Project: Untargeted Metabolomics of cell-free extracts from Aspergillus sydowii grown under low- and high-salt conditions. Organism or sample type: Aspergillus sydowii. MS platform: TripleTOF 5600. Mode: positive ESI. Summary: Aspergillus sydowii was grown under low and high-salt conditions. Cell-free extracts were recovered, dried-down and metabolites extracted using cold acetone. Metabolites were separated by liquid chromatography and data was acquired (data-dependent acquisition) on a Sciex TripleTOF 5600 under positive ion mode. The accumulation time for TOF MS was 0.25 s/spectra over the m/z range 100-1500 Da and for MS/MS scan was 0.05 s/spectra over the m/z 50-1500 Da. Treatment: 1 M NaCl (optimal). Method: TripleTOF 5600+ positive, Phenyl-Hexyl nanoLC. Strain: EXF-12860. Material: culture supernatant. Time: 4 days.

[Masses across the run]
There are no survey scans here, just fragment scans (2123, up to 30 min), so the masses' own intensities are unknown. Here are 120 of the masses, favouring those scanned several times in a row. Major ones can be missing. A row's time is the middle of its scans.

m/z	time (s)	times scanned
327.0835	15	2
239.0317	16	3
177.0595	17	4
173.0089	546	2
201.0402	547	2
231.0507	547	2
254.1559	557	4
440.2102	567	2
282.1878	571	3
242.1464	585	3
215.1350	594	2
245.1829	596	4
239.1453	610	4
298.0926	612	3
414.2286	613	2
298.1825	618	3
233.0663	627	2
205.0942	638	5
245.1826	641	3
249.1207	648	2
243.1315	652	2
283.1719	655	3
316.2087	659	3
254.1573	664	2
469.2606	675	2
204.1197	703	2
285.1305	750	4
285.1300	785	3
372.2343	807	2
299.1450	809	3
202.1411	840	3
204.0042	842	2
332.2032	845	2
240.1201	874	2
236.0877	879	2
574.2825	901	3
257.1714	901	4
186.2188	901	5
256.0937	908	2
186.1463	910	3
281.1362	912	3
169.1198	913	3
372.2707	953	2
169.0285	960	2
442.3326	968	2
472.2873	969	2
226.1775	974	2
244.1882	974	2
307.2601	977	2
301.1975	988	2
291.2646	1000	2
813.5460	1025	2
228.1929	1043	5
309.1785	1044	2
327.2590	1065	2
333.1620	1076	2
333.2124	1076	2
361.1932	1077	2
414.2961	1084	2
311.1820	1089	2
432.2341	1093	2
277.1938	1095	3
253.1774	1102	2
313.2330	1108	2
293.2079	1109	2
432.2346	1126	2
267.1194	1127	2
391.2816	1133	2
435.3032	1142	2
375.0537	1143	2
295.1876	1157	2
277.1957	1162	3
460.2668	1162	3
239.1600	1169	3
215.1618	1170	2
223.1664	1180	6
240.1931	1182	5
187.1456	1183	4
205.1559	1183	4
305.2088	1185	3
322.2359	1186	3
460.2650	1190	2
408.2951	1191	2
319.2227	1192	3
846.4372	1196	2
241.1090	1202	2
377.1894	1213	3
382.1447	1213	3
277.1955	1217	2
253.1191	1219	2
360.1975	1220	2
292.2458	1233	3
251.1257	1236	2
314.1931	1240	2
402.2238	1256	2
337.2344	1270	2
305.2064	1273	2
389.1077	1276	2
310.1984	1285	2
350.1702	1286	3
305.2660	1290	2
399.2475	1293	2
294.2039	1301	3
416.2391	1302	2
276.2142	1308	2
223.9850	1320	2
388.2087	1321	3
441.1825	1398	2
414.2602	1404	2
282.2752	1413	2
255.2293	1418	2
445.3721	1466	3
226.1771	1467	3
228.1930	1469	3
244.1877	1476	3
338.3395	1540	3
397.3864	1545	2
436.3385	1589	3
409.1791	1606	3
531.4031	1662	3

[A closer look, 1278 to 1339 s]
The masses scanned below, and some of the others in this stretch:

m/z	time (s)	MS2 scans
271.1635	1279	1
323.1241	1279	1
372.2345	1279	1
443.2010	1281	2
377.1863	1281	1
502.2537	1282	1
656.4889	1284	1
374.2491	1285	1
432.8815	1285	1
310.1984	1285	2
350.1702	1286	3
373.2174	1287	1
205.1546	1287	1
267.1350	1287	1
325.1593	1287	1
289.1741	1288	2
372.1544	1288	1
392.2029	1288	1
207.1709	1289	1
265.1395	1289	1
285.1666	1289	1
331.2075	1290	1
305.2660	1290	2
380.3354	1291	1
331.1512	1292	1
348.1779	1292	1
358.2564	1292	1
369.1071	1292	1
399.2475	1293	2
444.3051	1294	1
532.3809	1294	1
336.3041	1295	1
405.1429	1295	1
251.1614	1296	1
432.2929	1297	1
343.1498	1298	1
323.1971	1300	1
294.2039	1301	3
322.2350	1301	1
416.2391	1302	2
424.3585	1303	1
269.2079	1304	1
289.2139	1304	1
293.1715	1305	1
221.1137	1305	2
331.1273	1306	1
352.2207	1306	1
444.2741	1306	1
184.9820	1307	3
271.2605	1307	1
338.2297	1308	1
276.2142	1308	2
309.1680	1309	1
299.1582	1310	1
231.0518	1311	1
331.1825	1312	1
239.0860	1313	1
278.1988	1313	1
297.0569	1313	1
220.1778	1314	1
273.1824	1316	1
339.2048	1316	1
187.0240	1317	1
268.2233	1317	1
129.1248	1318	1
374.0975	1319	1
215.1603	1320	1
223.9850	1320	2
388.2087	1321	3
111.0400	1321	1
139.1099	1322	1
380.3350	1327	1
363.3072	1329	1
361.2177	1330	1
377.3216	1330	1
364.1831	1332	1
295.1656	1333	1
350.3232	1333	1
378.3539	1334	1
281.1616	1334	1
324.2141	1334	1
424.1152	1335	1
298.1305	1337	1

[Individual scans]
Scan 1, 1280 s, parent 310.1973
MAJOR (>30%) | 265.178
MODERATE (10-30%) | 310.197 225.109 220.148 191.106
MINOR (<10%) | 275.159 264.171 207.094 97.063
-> Ion formula probably C17H28NO4+. This scan alone may not settle the call. Confidence 0.80.
Peak formulas, by exact mass: 97.063 = C6H9O+; 191.106 = C12H15O2+; 265.178 = C16H25O3+ (CH3NO lost)

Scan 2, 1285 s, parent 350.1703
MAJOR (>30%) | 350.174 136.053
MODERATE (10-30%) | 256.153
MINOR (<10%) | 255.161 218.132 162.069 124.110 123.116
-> Tentative formulas, best first: C17H24N3O5+ 0.30.

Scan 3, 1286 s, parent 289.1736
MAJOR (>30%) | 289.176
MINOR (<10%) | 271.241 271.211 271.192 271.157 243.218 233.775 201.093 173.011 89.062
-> No confident match or formula.

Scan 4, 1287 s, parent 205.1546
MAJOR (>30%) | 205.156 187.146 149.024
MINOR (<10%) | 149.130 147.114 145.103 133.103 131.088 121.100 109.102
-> Small ions: 109.102 C8H13+.

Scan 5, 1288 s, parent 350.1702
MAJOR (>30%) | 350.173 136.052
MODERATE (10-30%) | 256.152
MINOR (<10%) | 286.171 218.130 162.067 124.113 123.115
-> Tentative formulas, best first: C17H24N3O5+ 0.30.

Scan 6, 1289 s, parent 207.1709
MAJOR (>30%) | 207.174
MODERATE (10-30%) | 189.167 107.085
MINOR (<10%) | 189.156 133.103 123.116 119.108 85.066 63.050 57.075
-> Small ions: 119.108 C6H15O2+.

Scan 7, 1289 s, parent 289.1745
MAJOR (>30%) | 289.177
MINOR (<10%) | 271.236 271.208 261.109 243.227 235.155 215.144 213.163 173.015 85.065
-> Ion formula probably C16H26NaO3+. Another ion of the same compound would help confirm this.

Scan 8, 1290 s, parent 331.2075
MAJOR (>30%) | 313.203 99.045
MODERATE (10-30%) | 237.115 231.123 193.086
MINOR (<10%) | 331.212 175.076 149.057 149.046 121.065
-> Tentative formulas, best first: C17H31O6+ 0.10.

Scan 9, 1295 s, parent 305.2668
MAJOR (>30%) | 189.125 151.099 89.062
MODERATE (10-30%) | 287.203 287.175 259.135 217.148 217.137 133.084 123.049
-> Ion C17H37O4+, likely [M+H]+ of C17H36O4; structure open.

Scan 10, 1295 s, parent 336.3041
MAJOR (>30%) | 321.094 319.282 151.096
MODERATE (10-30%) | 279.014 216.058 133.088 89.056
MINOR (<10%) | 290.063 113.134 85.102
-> Small ions: 113.134 C8H17+, 85.102 C6H13+.

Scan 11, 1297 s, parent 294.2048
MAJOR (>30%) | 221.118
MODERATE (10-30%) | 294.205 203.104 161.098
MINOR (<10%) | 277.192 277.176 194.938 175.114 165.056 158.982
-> The ion is C17H28NO3+. This scan alone may not settle the call. Confidence 0.97.
Peak formulas, by exact mass: 161.098 = C11H13O+; 165.056 = C9H9O3+; 175.114 = C12H15O+; 221.118 = C13H17O3+ (C4H11N lost); 294.205 = C17H28NO3+ precursor

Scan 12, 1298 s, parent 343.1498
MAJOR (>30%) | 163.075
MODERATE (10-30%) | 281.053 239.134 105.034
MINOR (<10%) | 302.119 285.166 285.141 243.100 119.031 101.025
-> [M+H]+ of C20H22O5; best candidate, uncertain: Di(propylene glycol) dibenzoate, CC(COCC(C)OC(=O)c1ccccc1)OC(=O)c1ccccc1. This scan alone may not settle the call. Confidence 0.58.
Peak formulas, by exact mass: 101.025 = C4H5O3+; 105.034 = C7H5O+; 163.075 = C10H11O2+
Candidates for C20H22O5 [M+H]+, with the chance of each: Di(propylene glycol) dibenzoate, CC(COCC(C)OC(=O)c1ccccc1)OC(=O)c1ccccc1 (0.58); 2-(2-benzoyloxypropoxy)propyl benzoate, CC(COC(=O)c1ccccc1)OCC(C)OC(=O)c1ccccc1 (0.07); 3-(3-benzoyloxypropoxy)propyl benzoate, O=C(OCCCOCCCOC(=O)c1ccccc1)c1ccccc1 (0.06); 2-(1-benzoyloxypropan-2-yloxy)propyl benzoate, CC(COC(=O)c1ccccc1)OC(C)COC(=O)c1ccccc1 (0.06); none of these (0.23)

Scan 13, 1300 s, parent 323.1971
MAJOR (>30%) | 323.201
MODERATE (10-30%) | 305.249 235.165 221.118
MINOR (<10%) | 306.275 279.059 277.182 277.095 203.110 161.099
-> Ion formula probably C20H28NaO2+. Another ion of the same compound would help confirm this.

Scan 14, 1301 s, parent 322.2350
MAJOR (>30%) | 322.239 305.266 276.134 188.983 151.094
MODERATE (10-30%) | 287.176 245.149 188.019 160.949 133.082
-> Ion formula probably C19H32NO3+. This scan alone may not settle the call. Much of the strong signal is not assigned to this ion.

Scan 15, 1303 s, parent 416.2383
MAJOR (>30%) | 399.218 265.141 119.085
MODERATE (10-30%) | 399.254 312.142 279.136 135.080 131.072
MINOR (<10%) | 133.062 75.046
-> Ion C24H34NO5+, likely [M+NH4]+ of C24H30O5; structure open. Confidence 0.90.
Peak formulas, by exact mass: 75.046 = C3H7O2+; 119.085 = C9H11+; 131.072 = C6H11O3+; 135.080 = C9H11O+; 265.141 = C15H21O4+; 399.218 = C24H31O5+ (NH3 lost)

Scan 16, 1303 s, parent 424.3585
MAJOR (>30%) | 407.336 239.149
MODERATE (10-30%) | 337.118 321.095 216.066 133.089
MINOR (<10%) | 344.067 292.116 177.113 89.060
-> Tentatively Laureth-5, CCCCCCCCCCCCOCCOCCOCCOCCOCCO or a related isomer (C22H46O6, [M+NH4]+). Confidence 0.69.
Peak formulas, by exact mass: 239.149 = C10H23O6+; 407.336 = C22H47O6+ (NH3 lost)

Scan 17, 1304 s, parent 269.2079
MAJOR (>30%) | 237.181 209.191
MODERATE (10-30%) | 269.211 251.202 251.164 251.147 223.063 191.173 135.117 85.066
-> Ion formula probably C16H29O3+. This scan alone may not settle the call. Confidence 0.86.
Peak formulas, by exact mass: 85.066 = C5H9O+; 135.117 = C10H15+; 209.191 = C14H25O+ (C2H4O2 lost); 251.202 = C16H27O2+ (H2O lost); 269.211 = C16H29O3+ precursor

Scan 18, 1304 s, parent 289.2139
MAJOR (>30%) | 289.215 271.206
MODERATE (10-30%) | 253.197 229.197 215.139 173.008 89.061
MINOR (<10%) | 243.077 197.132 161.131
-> Ion C19H29O2+, likely [M+H]+ of C19H28O2; structure open. Confidence 0.72.
Peak formulas, by exact mass: 161.131 = C12H17+; 229.197 = C17H25+ (C2H4O2 lost); 253.197 = C19H25+ (2 H2O lost); 271.206 = C19H27O+ (H2O lost); 289.215 = C19H29O2+ precursor
Candidates for C19H28O2 [M+H]+, with the chance of each: Dehydroepiandrosterone, CC12CCC3C(CC=C4CC(O)CCC43C)C1CCC2=O (0.10); 18-Methyl-19-nortestosterone, CCC12CCC3C4CCC(=O)C=C4CCC3C1CCC2O (0.05); 6-(4-octylphenyl)oxan-2-one, CCCCCCCCc1ccc(C2CCCC(=O)O2)cc1 (0.04); none of these (0.81)

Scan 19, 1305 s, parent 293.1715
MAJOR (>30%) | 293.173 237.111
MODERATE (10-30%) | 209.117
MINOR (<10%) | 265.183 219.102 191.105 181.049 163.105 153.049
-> Ion formula probably C17H25O4+. This scan alone may not settle the call. Confidence 0.80.
Peak formulas, by exact mass: 181.049 = C9H9O4+; 209.117 = C12H17O3+ (C5H8O lost); 219.102 = C13H15O3+ (C4H10O lost); 237.111 = C13H17O4+ (C4H8 lost); 293.173 = C17H25O4+ precursor

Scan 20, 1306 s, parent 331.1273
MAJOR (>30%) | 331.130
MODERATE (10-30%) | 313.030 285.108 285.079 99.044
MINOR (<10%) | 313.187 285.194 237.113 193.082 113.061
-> Small ions: 113.061 C6H9O2+.

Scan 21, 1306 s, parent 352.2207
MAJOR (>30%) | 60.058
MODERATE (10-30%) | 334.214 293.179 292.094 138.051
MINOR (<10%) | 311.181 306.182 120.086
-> Neutral losses: H2O to 334.214. Tentative formulas, best first: C18H30N3O4+ 0.23.

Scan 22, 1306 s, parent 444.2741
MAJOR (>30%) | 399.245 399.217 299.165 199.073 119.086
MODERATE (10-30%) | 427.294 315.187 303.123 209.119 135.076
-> Neutral losses: C2H7N to 399.217.

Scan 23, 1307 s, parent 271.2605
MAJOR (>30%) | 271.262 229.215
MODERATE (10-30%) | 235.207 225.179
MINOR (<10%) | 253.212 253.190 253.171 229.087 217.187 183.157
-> Ion formula probably C17H35O2+. This scan alone may not settle the call.

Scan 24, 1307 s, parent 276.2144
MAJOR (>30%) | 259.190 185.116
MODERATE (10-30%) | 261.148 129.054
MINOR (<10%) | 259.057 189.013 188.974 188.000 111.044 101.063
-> The ion is C14H30NO4+. Much of the strong signal is not assigned to this ion.

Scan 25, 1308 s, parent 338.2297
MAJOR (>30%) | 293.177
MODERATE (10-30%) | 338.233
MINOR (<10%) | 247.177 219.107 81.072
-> Ion formula probably C19H32NO4+. This scan alone may not settle the call. Confidence 0.76.
Peak formulas, by exact mass: 293.177 = C17H25O4+ (C2H7N lost); 338.233 = C19H32NO4+ precursor

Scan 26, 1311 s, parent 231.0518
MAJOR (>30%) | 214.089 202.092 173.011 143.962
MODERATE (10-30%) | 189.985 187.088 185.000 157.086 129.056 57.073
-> No confident match or formula.

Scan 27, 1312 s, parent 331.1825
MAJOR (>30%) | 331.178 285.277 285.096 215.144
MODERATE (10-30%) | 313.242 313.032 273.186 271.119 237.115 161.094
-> No annotation.

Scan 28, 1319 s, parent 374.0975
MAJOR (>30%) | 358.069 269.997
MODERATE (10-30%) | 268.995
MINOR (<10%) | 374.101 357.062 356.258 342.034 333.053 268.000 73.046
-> Tentative formulas, best first: C15H18F2N3O4S+ 0.60. Top candidate: [M+H]+ of C15H17F2N3O4S. Assuming C15H18F2N3O4S+: fragment formulas: 358.069 C14H14F2N3O4S+, 269.997 C9H5FN3O4S+.

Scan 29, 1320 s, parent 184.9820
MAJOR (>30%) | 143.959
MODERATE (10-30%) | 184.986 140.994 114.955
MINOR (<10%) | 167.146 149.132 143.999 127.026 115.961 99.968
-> Reads as inorganic or metal-containing ion. Confidence 0.80.

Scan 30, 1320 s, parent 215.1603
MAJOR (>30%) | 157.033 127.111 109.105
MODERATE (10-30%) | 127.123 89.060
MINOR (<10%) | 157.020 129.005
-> No annotation.

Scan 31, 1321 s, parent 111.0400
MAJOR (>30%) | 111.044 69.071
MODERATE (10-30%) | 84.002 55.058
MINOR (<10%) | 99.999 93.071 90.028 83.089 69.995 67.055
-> Unknown.

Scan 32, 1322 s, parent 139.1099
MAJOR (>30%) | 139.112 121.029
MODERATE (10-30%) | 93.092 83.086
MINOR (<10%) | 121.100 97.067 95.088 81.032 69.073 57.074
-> Neutral losses: H2O to 121.100. Small ions: 83.086 C6H11+.

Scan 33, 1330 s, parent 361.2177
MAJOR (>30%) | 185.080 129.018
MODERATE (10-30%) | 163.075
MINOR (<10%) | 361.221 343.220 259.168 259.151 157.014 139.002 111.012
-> Likely Tributyl citrate, CCCCOC(=O)CC(O)(CC(=O)OCCCC)C(=O)OCCCC or a close isomer (C18H32O7, [M+H]+). Confidence 0.86.
Peak formulas, by exact mass: 129.018 = C5H5O4+; 157.014 = C6H5O5+; 163.075 = C10H11O2+; 185.080 = C9H13O4+; 259.151 = C13H23O5+; 259.168 = C17H23O2+; 361.221 = C18H33O7+ precursor
Candidates for C18H32O7 [M+H]+, with the chance of each: Tributyl citrate, CCCCOC(=O)CC(O)(CC(=O)OCCCC)C(=O)OCCCC (0.39); tris(2-methylpropyl) 2-hydroxypropane-1,2,3-tricarboxylate, CC(C)COC(=O)CC(O)(CC(=O)OCC(C)C)C(=O)OCC(C)C (0.05); none of these (0.56)

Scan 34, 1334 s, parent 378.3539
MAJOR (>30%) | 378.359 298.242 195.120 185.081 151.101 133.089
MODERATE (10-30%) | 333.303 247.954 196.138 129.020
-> Not annotated.

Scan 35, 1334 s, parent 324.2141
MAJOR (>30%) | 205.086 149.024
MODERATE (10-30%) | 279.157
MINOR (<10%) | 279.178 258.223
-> Tentatively 2-O-(3-methylbutyl) 1-O-pentyl benzene-1,2-dicarboxylate, CCCCCOC(=O)c1ccccc1C(=O)OCCC(C)C or a related isomer (C18H26O4, [M+NH4]+). Confidence 0.50. Class: Benzene and substituted derivatives.
Peak formulas, by exact mass: 149.024 = C8H5O3+; 279.157 = C16H23O4+ (C2H7N lost)

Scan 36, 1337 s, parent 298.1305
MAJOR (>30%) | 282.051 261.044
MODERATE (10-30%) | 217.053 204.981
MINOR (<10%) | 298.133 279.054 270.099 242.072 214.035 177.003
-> Reads as metal adduct ion. Confidence 0.53.

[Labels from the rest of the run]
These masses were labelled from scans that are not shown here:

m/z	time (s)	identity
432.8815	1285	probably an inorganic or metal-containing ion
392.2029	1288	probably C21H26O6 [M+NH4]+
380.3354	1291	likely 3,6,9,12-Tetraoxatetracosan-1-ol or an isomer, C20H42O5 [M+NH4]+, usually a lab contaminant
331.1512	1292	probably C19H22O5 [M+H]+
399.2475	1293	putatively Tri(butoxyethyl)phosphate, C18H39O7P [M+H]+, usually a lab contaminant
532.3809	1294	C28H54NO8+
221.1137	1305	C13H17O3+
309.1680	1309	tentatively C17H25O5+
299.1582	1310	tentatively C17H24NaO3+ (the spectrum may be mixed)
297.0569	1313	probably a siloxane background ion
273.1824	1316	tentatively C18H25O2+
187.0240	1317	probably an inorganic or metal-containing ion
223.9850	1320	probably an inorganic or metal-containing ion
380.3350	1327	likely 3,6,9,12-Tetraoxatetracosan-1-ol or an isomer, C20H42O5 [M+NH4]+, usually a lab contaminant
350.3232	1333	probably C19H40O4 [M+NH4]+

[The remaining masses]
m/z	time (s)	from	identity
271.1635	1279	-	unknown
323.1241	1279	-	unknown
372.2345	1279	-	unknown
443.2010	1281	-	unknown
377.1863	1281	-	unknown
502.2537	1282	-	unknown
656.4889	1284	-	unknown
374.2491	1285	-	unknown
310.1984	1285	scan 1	tentatively C17H28NO4+
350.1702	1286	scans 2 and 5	unknown
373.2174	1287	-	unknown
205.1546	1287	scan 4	unknown
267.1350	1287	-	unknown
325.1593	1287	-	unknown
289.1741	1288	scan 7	tentatively C16H26NaO3+
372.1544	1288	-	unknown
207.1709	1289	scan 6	unknown
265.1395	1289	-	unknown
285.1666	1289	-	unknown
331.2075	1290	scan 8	unknown
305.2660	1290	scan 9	probably C17H36O4 [M+H]+
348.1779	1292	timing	probably [M+NH4]+ of the molecule that gives 331.1512 (C19H22O5)
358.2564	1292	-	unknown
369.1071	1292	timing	probably [M+K]+ of the molecule that gives 331.1512 (C19H22O5)
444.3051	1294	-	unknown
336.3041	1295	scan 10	unknown
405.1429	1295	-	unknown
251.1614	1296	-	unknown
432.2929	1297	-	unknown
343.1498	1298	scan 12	tentatively Di(propylene glycol) dibenzoate, C20H22O5 [M+H]+, usually a lab contaminant
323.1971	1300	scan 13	tentatively C20H28NaO2+
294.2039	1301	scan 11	probably C17H28NO3+
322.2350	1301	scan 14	tentatively C19H32NO3+ (the spectrum may be mixed)
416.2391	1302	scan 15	probably C24H30O5 [M+NH4]+
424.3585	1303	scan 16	tentatively Laureth-5 or an isomer, C22H46O6 [M+NH4]+, usually a lab contaminant
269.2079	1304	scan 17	tentatively C16H29O3+
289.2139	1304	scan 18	probably C19H28O2 [M+H]+
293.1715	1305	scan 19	tentatively C17H25O4+
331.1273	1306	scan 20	unknown
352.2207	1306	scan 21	unknown
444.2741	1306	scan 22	unknown
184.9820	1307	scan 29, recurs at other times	probably an inorganic or metal-containing ion (perhaps background, or a peak's tail)
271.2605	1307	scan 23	tentatively C17H35O2+
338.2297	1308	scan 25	tentatively C19H32NO4+
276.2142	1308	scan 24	probably C14H30NO4+ (the spectrum may be mixed)
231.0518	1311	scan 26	unknown
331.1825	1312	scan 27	unknown
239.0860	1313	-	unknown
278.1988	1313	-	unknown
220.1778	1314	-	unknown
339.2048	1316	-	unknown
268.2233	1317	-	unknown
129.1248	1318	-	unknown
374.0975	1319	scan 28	unknown
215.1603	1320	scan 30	unknown
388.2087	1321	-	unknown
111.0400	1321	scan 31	unknown
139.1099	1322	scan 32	unknown
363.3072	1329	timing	probably [M+H]+ of the molecule that gives 380.3350 (likely 3,6,9,12-Tetraoxatetracosan-1-ol or an isomer), usually a lab contaminant
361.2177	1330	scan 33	likely Tributyl citrate or an isomer, C18H32O7 [M+H]+, usually a lab contaminant
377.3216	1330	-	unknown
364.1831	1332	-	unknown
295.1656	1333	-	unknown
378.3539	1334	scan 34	unknown
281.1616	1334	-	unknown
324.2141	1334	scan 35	tentatively 2-O-(3-methylbutyl) 1-O-pentyl benzene-1,2-dicarboxylate or an isomer, C18H26O4 [M+NH4]+, usually a lab contaminant
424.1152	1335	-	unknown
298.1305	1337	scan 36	probably a metal adduct ion

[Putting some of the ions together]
- At 1292 s, 3 masses probably come from one molecule, C19H22O5: 331.1512 [M+H]+, 348.1779 [M+NH4]+ and 369.1071 [M+K]+.
- At 1327 s, 2 masses probably come from one molecule, likely 3,6,9,12-Tetraoxatetracosan-1-ol or an isomer (C20H42O5), usually a lab contaminant: 380.3350 [M+NH4]+ and 363.3072 [M+H]+.